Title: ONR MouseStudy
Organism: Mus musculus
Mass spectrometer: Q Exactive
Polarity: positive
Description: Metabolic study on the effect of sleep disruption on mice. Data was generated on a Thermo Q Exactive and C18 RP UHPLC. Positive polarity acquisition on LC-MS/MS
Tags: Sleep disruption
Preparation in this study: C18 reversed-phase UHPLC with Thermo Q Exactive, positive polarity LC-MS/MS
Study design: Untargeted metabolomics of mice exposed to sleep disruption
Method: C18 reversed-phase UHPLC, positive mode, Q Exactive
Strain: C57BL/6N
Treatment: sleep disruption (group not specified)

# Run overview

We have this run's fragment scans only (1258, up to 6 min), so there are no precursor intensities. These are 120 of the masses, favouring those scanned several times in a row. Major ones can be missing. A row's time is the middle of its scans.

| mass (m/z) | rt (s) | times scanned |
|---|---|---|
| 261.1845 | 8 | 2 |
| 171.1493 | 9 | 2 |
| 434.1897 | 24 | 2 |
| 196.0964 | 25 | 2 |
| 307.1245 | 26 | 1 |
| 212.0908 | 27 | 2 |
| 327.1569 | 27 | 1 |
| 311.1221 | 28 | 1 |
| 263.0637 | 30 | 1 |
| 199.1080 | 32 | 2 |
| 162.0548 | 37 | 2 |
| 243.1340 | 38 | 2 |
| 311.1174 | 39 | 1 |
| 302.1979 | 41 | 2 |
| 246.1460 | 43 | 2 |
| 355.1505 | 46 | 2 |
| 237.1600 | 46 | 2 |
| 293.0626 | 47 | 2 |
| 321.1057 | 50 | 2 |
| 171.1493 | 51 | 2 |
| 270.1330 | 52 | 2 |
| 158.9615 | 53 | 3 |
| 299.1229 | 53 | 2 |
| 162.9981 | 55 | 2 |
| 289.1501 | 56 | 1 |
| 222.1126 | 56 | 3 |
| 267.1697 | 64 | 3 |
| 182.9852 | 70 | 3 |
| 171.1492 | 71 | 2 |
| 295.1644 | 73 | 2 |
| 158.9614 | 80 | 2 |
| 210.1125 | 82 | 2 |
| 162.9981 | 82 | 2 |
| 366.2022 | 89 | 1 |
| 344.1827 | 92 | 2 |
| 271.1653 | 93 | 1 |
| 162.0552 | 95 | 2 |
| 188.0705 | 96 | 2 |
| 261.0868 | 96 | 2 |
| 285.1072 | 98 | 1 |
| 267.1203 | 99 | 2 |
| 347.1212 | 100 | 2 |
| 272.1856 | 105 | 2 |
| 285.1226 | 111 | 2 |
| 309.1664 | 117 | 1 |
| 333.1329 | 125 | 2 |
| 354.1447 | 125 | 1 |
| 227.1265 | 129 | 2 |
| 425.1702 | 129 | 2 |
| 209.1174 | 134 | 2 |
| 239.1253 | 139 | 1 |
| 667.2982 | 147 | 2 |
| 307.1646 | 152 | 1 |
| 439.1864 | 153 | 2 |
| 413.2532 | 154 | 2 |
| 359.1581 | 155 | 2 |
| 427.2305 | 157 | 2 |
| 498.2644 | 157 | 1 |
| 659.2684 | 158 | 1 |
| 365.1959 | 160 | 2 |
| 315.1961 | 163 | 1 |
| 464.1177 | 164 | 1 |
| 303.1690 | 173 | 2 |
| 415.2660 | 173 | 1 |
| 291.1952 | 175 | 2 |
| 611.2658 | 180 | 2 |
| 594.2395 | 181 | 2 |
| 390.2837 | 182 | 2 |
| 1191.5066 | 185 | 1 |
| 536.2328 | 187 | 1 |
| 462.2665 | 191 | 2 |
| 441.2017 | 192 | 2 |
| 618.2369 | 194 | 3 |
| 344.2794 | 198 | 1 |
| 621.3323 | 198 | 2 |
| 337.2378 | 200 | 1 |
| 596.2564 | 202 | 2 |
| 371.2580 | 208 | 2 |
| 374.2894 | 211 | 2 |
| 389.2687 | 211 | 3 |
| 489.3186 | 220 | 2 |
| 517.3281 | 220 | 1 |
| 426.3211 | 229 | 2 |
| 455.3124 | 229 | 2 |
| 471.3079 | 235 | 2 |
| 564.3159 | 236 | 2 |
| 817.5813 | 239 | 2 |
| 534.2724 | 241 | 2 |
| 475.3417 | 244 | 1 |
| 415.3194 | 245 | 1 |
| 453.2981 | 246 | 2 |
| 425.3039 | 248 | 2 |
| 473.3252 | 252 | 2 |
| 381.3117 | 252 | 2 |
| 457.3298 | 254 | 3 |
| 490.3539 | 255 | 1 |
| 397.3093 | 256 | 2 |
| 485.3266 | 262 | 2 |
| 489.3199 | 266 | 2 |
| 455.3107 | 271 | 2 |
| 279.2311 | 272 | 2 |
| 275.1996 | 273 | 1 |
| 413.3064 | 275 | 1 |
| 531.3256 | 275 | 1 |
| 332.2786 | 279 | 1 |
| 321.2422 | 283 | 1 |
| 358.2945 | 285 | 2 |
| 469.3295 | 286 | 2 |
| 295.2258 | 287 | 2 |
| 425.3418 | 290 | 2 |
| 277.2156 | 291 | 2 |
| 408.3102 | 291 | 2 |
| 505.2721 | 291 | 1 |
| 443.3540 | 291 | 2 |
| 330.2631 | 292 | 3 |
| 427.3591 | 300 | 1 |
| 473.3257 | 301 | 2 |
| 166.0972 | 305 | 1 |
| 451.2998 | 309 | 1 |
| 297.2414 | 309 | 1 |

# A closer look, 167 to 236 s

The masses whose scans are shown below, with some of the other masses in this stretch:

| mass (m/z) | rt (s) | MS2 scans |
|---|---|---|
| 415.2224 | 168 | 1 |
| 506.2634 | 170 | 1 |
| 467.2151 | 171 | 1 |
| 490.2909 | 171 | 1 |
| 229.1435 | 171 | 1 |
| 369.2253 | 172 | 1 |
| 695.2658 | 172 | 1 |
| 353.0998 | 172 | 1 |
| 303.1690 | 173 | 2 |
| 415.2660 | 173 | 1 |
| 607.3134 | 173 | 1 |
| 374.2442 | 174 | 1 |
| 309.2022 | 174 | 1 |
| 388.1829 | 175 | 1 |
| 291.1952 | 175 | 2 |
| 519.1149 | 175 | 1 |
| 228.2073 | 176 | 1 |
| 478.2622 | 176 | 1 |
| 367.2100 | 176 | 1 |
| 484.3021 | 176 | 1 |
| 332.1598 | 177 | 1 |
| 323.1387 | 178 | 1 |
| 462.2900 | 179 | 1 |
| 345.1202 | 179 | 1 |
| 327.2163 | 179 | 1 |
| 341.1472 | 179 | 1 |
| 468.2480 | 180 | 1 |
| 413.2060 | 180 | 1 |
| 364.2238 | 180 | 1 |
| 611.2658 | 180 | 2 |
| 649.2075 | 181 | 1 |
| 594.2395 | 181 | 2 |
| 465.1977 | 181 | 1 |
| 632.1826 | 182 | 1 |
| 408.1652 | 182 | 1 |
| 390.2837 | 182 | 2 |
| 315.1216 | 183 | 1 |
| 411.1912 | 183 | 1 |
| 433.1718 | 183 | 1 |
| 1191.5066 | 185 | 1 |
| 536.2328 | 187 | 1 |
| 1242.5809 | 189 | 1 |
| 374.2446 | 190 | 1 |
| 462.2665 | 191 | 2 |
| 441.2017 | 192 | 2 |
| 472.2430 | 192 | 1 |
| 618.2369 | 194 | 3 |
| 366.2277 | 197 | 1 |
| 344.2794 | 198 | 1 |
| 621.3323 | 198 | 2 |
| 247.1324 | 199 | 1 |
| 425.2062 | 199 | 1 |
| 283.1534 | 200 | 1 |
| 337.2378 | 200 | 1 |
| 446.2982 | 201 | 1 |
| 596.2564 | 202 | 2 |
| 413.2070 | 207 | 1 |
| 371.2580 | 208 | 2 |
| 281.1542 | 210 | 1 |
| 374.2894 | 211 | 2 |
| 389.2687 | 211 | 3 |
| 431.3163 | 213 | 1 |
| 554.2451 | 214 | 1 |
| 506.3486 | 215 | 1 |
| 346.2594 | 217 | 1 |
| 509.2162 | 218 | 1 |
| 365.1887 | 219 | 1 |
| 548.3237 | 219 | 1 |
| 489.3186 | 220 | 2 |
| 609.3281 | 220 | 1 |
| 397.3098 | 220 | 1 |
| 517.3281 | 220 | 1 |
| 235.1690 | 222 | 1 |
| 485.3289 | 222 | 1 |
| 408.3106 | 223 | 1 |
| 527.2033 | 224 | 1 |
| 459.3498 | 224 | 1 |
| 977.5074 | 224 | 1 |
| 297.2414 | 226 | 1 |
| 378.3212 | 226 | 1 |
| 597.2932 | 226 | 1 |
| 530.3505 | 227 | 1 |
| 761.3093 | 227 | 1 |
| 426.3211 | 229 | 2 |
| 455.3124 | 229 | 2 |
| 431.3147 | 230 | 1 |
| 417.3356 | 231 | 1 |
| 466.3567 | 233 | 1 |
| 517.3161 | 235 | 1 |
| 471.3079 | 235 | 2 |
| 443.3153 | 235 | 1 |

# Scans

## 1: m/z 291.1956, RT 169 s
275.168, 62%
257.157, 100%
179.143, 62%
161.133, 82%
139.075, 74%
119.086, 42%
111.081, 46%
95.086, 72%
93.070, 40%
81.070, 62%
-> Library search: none. No confident formula. Low-mass fragments fit 161.133 C12H17+, 119.086 C9H11+, 95.086 C7H11+, 93.070 C7H9+, 81.070 C6H9+.

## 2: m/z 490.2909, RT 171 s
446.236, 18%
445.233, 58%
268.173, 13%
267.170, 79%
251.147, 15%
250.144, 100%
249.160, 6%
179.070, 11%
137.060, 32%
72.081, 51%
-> Ion formula probably C26H40N3O6+. Confidence 0.55.
Peaks: 72.081 = C4H10N+; 137.060 = C8H9O2+; 179.070 = C10H11O3+; 249.160 = C14H21N2O2+; 250.144 = C14H20NO3+; 267.170 = C14H23N2O3+; 445.233 = C24H33N2O6+ (loss of C2H7N)

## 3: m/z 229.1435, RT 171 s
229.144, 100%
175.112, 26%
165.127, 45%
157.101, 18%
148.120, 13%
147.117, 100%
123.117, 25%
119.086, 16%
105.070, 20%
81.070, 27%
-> Likely the lipid FA 12:2;O2 (C12H20O4, [M+H]+). Confidence 0.77.
Peaks: 81.070 = C6H9+; 105.070 = C8H9+; 119.086 = C9H11+; 123.117 = C9H15+; 147.117 = C11H15+; 157.101 = C12H13+; 165.127 = C11H17O+ (loss of CH2O2 + H2O); 175.112 = C12H15O+ (loss of 3 H2O); 229.144 = C12H21O4+ precursor

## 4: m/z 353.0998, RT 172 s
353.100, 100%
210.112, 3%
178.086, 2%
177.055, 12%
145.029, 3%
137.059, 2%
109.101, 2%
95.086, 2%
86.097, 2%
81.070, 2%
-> The ion at 177.055 would be the monomer if this is a proton-bound dimer. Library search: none. Tentative formulas, best first: C12H21N2O8S+ 0.15. Low-mass fragments fit 109.101 C8H13+, 95.086 C7H11+, 86.097 C5H12N+, 81.070 C6H9+.

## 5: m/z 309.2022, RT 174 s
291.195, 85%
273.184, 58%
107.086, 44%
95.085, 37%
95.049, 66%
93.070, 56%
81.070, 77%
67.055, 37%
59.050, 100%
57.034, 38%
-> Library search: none. No confident formula. Low-mass fragments fit 107.086 C8H11+, 95.085 C7H11+, 93.070 C7H9+, 81.070 C6H9+, 67.055 C5H7+, 59.050 C3H7O+, 57.034 C3H5O+.

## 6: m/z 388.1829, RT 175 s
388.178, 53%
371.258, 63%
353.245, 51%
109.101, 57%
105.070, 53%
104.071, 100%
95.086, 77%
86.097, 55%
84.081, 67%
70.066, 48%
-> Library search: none. No confident formula. Low-mass fragments fit 109.101 C8H13+, 105.070 C8H9+, 104.071 C4H10NO2+, 95.086 C7H11+, 86.097 C5H12N+, 84.081 C5H10N+, 70.066 C4H8N+.

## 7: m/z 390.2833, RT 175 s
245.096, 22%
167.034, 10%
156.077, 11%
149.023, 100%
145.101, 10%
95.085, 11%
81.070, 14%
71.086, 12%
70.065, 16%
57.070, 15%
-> Ion formula probably C20H40NO6+. A better scan would help confirm this. Confidence 0.74.
Peaks: 57.070 = C4H9+; 71.086 = C5H11+; 81.070 = C6H9+; 95.085 = C7H11+; 145.101 = C11H13+; 149.023 = C8H5O3+; 167.034 = C8H7O4+

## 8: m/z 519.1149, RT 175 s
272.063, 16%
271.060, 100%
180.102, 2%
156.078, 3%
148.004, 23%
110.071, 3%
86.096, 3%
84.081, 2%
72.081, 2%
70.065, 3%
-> Tentatively Malonylgenistin, O=C(O)CC(=O)OCC1OC(Oc2cc(O)c3c(=O)c(-c4ccc(O)cc4)coc3c2)C(O)C(O)C1O or a related isomer (C24H22O13, [M+H]+). A better scan would help confirm this. Confidence 0.60.
Peaks: 271.060 = C15H11O5+
Possible structures (probability): Malonylgenistin, O=C(O)CC(=O)OCC1OC(Oc2cc(O)c3c(=O)c(-c4ccc(O)cc4)coc3c2)C(O)C(O)C1O as [M+H]+ 8%; Pelargonidin 3-O-(6-O-malonyl-glucoside), O=C(O)CC(=O)OCC1OC(Oc2cc3c(O)cc(O)cc3[o+]c2-c2ccc(O)cc2)C(O)C(O)C1O as [M]+ 4%; not listed 88%

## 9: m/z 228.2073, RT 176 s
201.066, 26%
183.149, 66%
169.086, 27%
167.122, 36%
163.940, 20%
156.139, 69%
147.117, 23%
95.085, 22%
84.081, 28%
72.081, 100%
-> Ion formula C12H26N3O+; adduct and structure open. A better scan would help confirm this. Confidence 0.93.
Peaks: 72.081 = C4H10N+; 84.081 = C5H10N+; 95.085 = C7H11+; 156.139 = C9H18NO+ (loss of C3H8N2); 183.149 = C10H19N2O+ (loss of C2H7N)

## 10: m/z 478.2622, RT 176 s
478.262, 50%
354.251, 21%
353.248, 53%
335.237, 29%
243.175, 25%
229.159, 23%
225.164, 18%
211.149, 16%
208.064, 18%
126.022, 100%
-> C26H40NO5S+; most likely C26H43NO7S as [M+H-2H2O]+. No structure assigned. Confidence 0.73. Likely class: Steroids and steroid derivatives.
Peaks: 126.022 = C2H8NO3S+; 208.064 = C7H14NO4S+; 211.149 = C16H19+; 225.164 = C17H21+; 229.159 = C16H21O+; 243.175 = C17H23O+; 335.237 = C24H31O+; 353.248 = C24H33O2+; 478.262 = C26H40NO5S+ precursor
Possible structures (probability): CC(CCC(=O)NCCS(=O)(=O)O)C1CCC2C3C=CC4CC(=O)CCC4(C)C3CC(O)C12C as [M+H-H2O]+ (in silico) 7%; CC(CCC(=O)NCCS(=O)(=O)O)C1CCC2=C3CCC4CC(=O)CCC4(C)C3C=CC21C as [M+H]+ (in silico) 4%; not listed 89%

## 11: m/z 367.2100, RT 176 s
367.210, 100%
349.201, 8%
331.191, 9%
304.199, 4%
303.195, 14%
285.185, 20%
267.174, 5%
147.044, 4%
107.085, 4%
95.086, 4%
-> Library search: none. No confident formula. Precursor loses H2O to 349.201, 2 H2O to 331.191, CH2O2 + H2O to 303.195. Low-mass fragments fit 107.085 C8H11+, 95.086 C7H11+.

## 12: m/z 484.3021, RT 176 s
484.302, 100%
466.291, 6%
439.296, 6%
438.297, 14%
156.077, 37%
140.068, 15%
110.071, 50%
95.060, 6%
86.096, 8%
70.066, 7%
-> C24H42N3O7+; most likely C24H41N3O7 as [M+H]+. No structure assigned. Confidence 0.77. Likely class: Carboxylic acids and derivatives. A better scan would help confirm this.
Peaks: 70.066 = C4H8N+; 86.096 = C5H12N+; 95.060 = C5H7N2+; 110.071 = C5H8N3+; 156.077 = C6H10N3O2+; 438.297 = C23H40N3O5+ (loss of CH2O2); 466.291 = C24H40N3O6+ (loss of H2O); 484.302 = C24H42N3O7+ precursor

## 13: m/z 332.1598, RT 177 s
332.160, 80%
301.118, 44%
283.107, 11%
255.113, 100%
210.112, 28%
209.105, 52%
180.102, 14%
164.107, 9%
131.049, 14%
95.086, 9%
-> Ion formula probably C17H22N3O4+. A better scan would help confirm this. Confidence 0.83.
Peaks: 95.086 = C7H11+; 131.049 = C9H7O+; 164.107 = C10H14NO+; 180.102 = C10H14NO2+; 209.105 = C11H15NO3+•; 210.112 = C11H16NO3+; 255.113 = C15H15N2O2+ (loss of C2H7NO2); 283.107 = C16H15N2O3+; 301.118 = C16H17N2O4+ (loss of CH5N); 332.160 = C17H22N3O4+ precursor
Possible structures for C17H18N2O4 [M+NH4]+ (probability): DMCM, CCc1c(C(=O)OC)ncc2[nH]c3cc(OC)c(OC)cc3c12 26%; not listed 74%

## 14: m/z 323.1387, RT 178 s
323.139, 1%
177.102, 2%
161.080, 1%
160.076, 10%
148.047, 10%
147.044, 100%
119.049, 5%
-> N-(p-Coumaroyl) serotonin, O=C(C=Cc1ccc(O)cc1)NCCc1c[nH]c2ccc(O)cc12; C19H18N2O3, [M+H]+. No standard was run. Confidence 0.94. Likely class: Indoles and derivatives.
Peaks: 119.049 = C8H7O+ (piece *C=Cc1ccc(O)cc1); 147.044 = C9H7O2+ coumaroyl acylium; 160.076 = C10H10NO+ (piece *CCc1c[nH]c2ccc(O)cc12); 323.139 = C19H19N2O3+ precursor
Possible structures for C19H18N2O3 [M+H]+ (probability): N-(p-Coumaroyl) serotonin, O=C(C=Cc1ccc(O)cc1)NCCc1c[nH]c2ccc(O)cc12 94%; not listed 6%

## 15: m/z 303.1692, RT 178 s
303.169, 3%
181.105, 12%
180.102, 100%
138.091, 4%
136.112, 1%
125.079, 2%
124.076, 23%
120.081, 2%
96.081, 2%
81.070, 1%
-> Ion formula probably C17H23N2O3+. Confidence 0.53.
Peaks: 124.076 = C7H10NO+; 180.102 = C10H14NO2+; 303.169 = C17H23N2O3+ precursor

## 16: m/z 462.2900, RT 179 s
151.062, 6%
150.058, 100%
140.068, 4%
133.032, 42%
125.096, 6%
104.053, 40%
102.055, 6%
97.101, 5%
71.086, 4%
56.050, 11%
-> Ion formula probably C23H44NO6S+. Confidence 0.72.
Peaks: 56.050 = C3H6N+; 97.101 = C7H13+; 102.055 = C4H8NO2+; 104.053 = C4H10NS+; 125.096 = C8H13O+; 133.032 = C5H9O2S+; 150.058 = C5H12NO2S+

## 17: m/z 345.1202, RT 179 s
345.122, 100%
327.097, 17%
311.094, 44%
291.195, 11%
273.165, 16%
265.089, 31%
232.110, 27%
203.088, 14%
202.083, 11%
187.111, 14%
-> Elutes with scan 14, and the two masses fit one molecule, C19H18N2O3, as [M+H]+ there and [M+Na]+ here. The ion is then C19H18N2NaO3+.
Peaks: 187.111 = C13H15O+; 202.083 = C10H13NNaO2+; 232.110 = C15H15NNa+; 345.122 = C19H18N2NaO3+ precursor

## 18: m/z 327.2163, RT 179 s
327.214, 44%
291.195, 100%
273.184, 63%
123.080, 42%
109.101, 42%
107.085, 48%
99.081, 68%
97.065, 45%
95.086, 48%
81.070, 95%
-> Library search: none. No confident formula. Precursor loses 2 H2O to 291.195, 3 H2O to 273.184. Low-mass fragments fit 109.101 C8H13+, 107.085 C8H11+, 99.081 C6H11O+, 95.086 C7H11+, 81.070 C6H9+.

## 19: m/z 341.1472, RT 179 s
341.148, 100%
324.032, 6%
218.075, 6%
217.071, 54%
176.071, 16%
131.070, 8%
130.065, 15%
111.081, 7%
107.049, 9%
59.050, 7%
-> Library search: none. Tentative formulas, best first: C14H21N4O6+ 0.10. Low-mass fragments fit 130.065 C9H8N+, 107.049 C7H7O+, 59.050 C3H7O+.

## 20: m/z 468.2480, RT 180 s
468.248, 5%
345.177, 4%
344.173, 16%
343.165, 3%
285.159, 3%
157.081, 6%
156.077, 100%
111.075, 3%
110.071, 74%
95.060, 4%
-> Ion formula probably C26H34N3O5+. This spectrum alone may not be enough to confirm it. Confidence 0.66.
Peaks: 110.071 = C5H8N3+; 156.077 = C6H10N3O2+; 344.173 = C19H24N2O4+•; 468.248 = C26H34N3O5+ precursor

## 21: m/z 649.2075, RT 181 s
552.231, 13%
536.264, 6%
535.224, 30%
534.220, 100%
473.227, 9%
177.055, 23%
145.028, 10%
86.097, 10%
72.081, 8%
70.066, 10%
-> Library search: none. No confident formula. Low-mass fragments fit 86.097 C5H12N+, 72.081 C4H10N+, 70.066 C4H8N+.

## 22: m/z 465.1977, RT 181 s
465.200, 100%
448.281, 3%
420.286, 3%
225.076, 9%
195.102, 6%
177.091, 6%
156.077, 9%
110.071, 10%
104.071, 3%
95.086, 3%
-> C24H30N2NaO6+; most likely C24H30N2O6 as [M+Na]+. No structure assigned. Another ion of the same compound would help confirm this. Confidence 0.71.
Peaks: 95.086 = C7H11+; 104.071 = C4H10NO2+; 177.091 = C11H13O2+; 195.102 = C11H15O3+; 225.076 = C11H13O5+; 465.200 = C24H30N2NaO6+ precursor

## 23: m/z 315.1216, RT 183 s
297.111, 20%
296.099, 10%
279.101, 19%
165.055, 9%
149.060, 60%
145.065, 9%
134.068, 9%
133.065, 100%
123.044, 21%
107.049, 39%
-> C18H19O5+; most likely C18H18O5 as [M+H]+. No structure assigned. Confidence 0.96. Likely class: Furanoid lignans.
Peaks: 107.049 = C7H7O+; 123.044 = C7H7O2+; 133.065 = C9H9O+; 145.065 = C10H9O+; 149.060 = C9H9O2+; 165.055 = C9H9O3+; 279.101 = C18H15O3+ (loss of 2 H2O); 297.111 = C18H17O4+ (loss of H2O)
Possible structures for C18H18O5 [M+H]+ (probability): 5-Hydroxyenterolactone, O=C1OCC(Cc2cccc(O)c2)C1Cc1cc(O)cc(O)c1 26%; 4'-Hydroxyenterolactone, O=C1OCC(Cc2ccc(O)c(O)c2)C1Cc1cccc(O)c1 10%; 4-Hydroxyenterolactone, O=C1OCC(Cc2cccc(O)c2)C1Cc1ccc(O)c(O)c1 8%; 6'-Hydroxyenterolactone, O=C1OCC(Cc2cc(O)ccc2O)C1Cc1cccc(O)c1 4%; 6-Hydroxyenterolactone, O=C1OCC(Cc2cccc(O)c2)C1Cc1cc(O)ccc1O 4%; not listed 48%

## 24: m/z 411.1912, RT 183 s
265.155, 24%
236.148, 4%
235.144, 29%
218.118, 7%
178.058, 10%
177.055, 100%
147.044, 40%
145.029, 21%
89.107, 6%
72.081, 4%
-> Likely COc1cc(C=CC(=O)NCCCCNC(=O)C=Cc2ccc(O)cc2)ccc1O (C23H26N2O5, [M+H]+). Confidence 0.72. Likely class: Cinnamic acids and derivatives.
Peaks: 72.081 = C4H10N+; 89.107 = C4H13N2+; 145.029 = C9H5O2+; 147.044 = C9H7O2+ coumaroyl acylium; 177.055 = C10H9O3+ feruloyl acylium; 218.118 = C13H16NO2+ (piece *CCCCNC(=O)C=Cc1ccc(O)cc1); 235.144 = C13H19N2O2+ (piece *NCCCCNC(=O)C=Cc1ccc(O)cc1); 265.155 = C14H21N2O3+
Possible structures for C23H26N2O5 [M+H]+ (probability): COc1cc(C=CC(=O)NCCCCNC(=O)C=Cc2ccc(O)cc2)ccc1O 72%; Coumaroyl feruloylputrescine, COc1cc(C=CC(=O)N(CCCCN)C(=O)C=Cc2ccc(O)cc2)ccc1O 4%; not listed 24%

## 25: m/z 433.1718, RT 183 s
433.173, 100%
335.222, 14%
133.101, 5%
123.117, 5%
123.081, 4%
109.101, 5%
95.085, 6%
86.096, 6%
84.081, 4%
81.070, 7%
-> Comes out with scan 24, and the two masses fit one molecule, C23H26N2O5, as [M+H]+ there and [M+Na]+ here. That would make the ion C23H26N2NaO5+.
Peaks: 81.070 = C6H9+; 84.081 = C5H10N+; 86.096 = C5H12N+; 95.085 = C7H11+; 109.101 = C8H13+; 123.081 = C8H11O+; 123.117 = C9H15+; 133.101 = C10H13+; 433.173 = C23H26N2NaO5+ precursor

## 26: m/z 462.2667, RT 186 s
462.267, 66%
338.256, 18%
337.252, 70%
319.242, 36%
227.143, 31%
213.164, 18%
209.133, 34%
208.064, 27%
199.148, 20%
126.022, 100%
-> Ion formula probably C26H40NO4S+. Confidence 0.64.
Peaks: 126.022 = C2H8NO3S+; 199.148 = C15H19+; 208.064 = C7H14NO4S+; 209.133 = C16H17+; 213.164 = C16H21+; 227.143 = C16H19O+; 319.242 = C24H31+; 337.252 = C24H33O+; 462.267 = C26H40NO4S+ precursor

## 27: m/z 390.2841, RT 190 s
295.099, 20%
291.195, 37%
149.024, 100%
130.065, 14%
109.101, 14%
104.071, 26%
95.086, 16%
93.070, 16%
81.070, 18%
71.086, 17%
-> Ion formula probably C20H40NO6+. A better scan would help confirm this. Confidence 0.73.
Peaks: 71.086 = C5H11+; 81.070 = C6H9+; 93.070 = C7H9+; 95.086 = C7H11+; 109.101 = C8H13+; 149.024 = C8H5O3+; 291.195 = C18H27O3+

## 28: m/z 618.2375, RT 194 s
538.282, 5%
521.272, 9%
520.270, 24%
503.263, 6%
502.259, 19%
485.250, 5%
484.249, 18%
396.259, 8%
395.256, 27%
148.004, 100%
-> Tentatively 3-Sulfocholyltaurine, CC(CCC(=O)NCCS(=O)(=O)O)C1CCC2C3C(O)CC4CC(OS(=O)(=O)O)CCC4(C)C3CC(O)C12C or a related isomer (C26H45NO10S2, [M+Na]+). Confidence 0.52. Likely class: Steroids and steroid derivatives.
Peaks: 520.270 = C26H43NNaO6S+ (loss of H2O4S); 538.282 = C26H45NNaO7S+ (loss of SO3)
Possible structures for C26H45NO10S2 [M+Na]+ (probability): 3-Sulfocholyltaurine, CC(CCC(=O)NCCS(=O)(=O)O)C1CCC2C3C(O)CC4CC(OS(=O)(=O)O)CCC4(C)C3CC(O)C12C 14%; CC(CCC(=O)NCCS(=O)(=O)O)C1CCC2C3C(OS(=O)(=O)O)CC4CC(O)CCC4(C)C3CC(O)C12C 9%; CC(CCC(=O)NCCS(=O)(=O)O)C1CCC2C3C(OS(=O)(=O)O)C(O)C4CC(O)CCC4(C)C3CCC12C 7%; not listed 70%

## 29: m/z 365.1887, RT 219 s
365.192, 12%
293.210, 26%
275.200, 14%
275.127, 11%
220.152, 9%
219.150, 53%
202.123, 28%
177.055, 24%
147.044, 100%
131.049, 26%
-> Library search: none. Tentative formulas, best first: C19H29N2O3S+ 0.29.

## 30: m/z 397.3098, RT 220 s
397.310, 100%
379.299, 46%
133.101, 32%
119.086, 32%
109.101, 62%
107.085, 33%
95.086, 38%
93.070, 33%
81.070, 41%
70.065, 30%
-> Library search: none. No confident formula. Precursor loses H2O to 379.299. Low-mass fragments fit 133.101 C10H13+, 119.086 C9H11+, 109.101 C8H13+, 107.085 C8H11+, 95.086 C7H11+, 93.070 C7H9+, 81.070 C6H9+, 70.065 C4H8N+.

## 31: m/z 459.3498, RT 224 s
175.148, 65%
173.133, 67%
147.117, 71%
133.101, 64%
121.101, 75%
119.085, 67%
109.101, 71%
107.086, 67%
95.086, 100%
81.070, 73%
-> C29H47O4+; most likely C29H46O4 as [M+H]+. No structure assigned. Confidence 0.81. Likely class: Prenol lipids.
Peaks: 81.070 = C6H9+; 95.086 = C7H11+; 107.086 = C8H11+; 109.101 = C8H13+; 119.085 = C9H11+; 133.101 = C10H13+; 147.117 = C11H15+; 173.133 = C13H17+; 175.148 = C13H19+

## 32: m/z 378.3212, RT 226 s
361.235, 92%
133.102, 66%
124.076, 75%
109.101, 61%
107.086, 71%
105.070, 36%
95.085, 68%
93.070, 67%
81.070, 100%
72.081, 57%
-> Ion formula probably C20H44NO5+. This spectrum alone may not be enough to confirm it. Confidence 0.63.
Peaks: 81.070 = C6H9+; 93.070 = C7H9+; 95.085 = C7H11+; 105.070 = C8H9+; 107.086 = C8H11+; 109.101 = C8H13+; 133.102 = C10H13+

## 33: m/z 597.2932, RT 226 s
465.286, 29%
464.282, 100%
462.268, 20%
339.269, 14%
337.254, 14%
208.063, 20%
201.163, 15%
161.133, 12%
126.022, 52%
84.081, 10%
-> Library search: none. No confident formula. Low-mass fragments fit 161.133 C12H17+, 84.081 C5H10N+.

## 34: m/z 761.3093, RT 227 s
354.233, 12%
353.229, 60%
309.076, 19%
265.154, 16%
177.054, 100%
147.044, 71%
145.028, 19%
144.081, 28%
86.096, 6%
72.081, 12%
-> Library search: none. No confident formula. Low-mass fragments fit 144.081 C10H10N+, 86.096 C5H12N+, 72.081 C4H10N+.

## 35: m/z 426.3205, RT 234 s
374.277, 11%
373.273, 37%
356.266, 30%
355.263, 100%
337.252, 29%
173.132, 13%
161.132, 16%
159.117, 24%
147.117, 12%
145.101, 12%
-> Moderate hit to cholic acid, CC(CCC(=O)O)C1CCC2C3C(O)CC4CC(O)CCC4(C)C3CC(O)C12C; C24H40O5 as [M+NH4]+. The formula is firmer than the structure. Belongs to Steroids and steroid derivatives.
Peaks: 145.101 = C11H13+; 147.117 = C11H15+; 159.117 = C12H15+; 161.132 = C12H17+; 173.132 = C13H17+; 337.252 = C24H33O+; 355.263 = C24H35O2+; 373.273 = C24H37O3+ (loss of 2 H2O + NH3)

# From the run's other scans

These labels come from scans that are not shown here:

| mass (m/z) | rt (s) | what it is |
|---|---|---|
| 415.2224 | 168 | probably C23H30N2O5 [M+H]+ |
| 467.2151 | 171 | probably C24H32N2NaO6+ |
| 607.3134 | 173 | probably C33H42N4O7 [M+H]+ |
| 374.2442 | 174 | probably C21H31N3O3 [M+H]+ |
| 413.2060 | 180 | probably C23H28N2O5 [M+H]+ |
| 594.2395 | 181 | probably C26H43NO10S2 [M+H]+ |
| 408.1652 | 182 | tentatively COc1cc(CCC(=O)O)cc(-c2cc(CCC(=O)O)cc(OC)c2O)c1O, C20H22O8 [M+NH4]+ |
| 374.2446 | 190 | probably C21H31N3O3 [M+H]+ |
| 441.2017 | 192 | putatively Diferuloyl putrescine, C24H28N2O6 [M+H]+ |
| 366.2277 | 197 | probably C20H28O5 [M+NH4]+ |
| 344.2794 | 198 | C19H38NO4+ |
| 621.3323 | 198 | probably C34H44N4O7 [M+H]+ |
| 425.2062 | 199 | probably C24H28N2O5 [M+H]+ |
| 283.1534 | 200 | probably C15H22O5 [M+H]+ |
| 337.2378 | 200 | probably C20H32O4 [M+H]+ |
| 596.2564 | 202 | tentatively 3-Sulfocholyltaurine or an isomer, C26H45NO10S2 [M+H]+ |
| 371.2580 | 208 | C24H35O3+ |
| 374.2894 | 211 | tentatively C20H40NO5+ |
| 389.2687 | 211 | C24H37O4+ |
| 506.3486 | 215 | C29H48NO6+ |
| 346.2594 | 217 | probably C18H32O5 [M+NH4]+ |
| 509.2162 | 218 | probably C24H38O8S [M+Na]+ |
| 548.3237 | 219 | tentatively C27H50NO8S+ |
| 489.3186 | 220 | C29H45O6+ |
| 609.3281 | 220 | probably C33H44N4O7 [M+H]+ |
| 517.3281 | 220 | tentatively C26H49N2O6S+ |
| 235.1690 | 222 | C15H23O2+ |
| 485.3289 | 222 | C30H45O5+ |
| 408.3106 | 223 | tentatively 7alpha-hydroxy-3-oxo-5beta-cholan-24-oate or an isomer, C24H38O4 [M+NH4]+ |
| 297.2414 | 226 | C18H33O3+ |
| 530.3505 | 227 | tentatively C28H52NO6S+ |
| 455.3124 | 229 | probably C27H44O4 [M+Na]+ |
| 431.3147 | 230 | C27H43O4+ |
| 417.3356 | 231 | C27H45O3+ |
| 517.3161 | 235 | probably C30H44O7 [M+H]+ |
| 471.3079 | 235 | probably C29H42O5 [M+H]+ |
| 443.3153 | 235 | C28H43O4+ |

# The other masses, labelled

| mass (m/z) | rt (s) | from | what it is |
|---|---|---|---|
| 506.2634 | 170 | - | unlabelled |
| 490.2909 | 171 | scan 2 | tentatively C26H40N3O6+ |
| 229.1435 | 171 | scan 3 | likely FA 12:2;O2, C12H20O4 [M+H]+ |
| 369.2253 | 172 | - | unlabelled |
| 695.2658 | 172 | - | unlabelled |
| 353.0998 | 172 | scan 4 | unlabelled |
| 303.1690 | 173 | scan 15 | tentatively C17H23N2O3+ |
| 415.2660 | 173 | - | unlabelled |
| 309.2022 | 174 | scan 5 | unlabelled |
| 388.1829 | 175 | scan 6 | unlabelled |
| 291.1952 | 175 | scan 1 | unlabelled |
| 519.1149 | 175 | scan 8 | tentatively Malonylgenistin or an isomer, C24H22O13 [M+H]+ |
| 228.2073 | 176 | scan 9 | probably C12H26N3O+ |
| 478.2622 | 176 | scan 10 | probably C26H43NO7S [M+H-2H2O]+ |
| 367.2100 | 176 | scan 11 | unlabelled |
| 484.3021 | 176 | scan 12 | probably C24H41N3O7 [M+H]+ |
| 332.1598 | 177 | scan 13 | tentatively C17H22N3O4+ |
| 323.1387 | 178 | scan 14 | N-(p-Coumaroyl) serotonin, C19H18N2O3 [M+H]+ |
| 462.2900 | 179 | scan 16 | tentatively C23H44NO6S+ |
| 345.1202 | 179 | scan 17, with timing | probably [M+Na]+ of the molecule that gives 323.1387 (N-(p-Coumaroyl) serotonin) |
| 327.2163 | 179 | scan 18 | unlabelled |
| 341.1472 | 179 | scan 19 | unlabelled |
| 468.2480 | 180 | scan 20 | tentatively C26H34N3O5+ |
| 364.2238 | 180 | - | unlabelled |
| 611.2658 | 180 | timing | probably [M+NH4]+ of the molecule that gives 594.2395 (C26H43NO10S2) |
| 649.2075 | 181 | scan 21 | unlabelled |
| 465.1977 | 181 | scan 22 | probably C24H30N2O6 [M+Na]+ |
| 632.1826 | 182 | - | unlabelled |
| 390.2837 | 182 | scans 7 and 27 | tentatively C20H40NO6+ |
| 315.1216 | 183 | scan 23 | probably C18H18O5 [M+H]+ |
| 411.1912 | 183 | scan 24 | likely COc1cc(C=CC(=O)NCCCCNC(=O)C=Cc2ccc(O)cc2)ccc1O, C23H26N2O5 [M+H]+ |
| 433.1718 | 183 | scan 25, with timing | probably [M+Na]+ of the molecule that gives 411.1912 (C23H26N2O5) |
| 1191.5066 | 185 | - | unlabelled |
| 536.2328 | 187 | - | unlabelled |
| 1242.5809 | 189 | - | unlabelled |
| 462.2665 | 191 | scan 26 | tentatively C26H40NO4S+ |
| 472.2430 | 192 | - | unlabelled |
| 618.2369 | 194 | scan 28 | tentatively 3-Sulfocholyltaurine or an isomer, C26H45NO10S2 [M+Na]+ |
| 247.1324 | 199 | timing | probably [M+H-2H2O]+ of the molecule that gives 283.1534 (C15H22O5) |
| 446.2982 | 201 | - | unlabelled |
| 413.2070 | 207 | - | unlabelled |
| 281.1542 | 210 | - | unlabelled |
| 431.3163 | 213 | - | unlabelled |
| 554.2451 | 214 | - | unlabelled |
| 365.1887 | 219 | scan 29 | unlabelled |
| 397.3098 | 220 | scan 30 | unlabelled |
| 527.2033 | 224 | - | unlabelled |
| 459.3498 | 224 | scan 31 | probably C29H46O4 [M+H]+ |
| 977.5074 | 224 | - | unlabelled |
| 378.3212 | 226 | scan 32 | tentatively C20H44NO5+ |
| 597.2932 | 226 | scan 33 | unlabelled |
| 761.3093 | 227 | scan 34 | unlabelled |
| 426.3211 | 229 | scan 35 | tentatively cholic acid or an isomer, C24H40O5 [M+NH4]+ |
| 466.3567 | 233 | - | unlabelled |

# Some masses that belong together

- At 178 s, 2 masses probably come from one molecule, N-(p-Coumaroyl) serotonin (C19H18N2O3): 323.1387 [M+H]+ and 345.1202 [M+Na]+.
- At 181 s, 2 masses probably come from one molecule, C26H43NO10S2: 594.2395 [M+H]+ and 611.2658 [M+NH4]+.
- At 183 s, 2 masses probably come from one molecule, likely COc1cc(C=CC(=O)NCCCCNC(=O)C=Cc2ccc(O)cc2)ccc1O (C23H26N2O5): 411.1912 [M+H]+ and 433.1718 [M+Na]+.
- At 200 s, 2 masses probably come from one molecule, C15H22O5: 283.1534 [M+H]+ and 247.1324 [M+H-2H2O]+.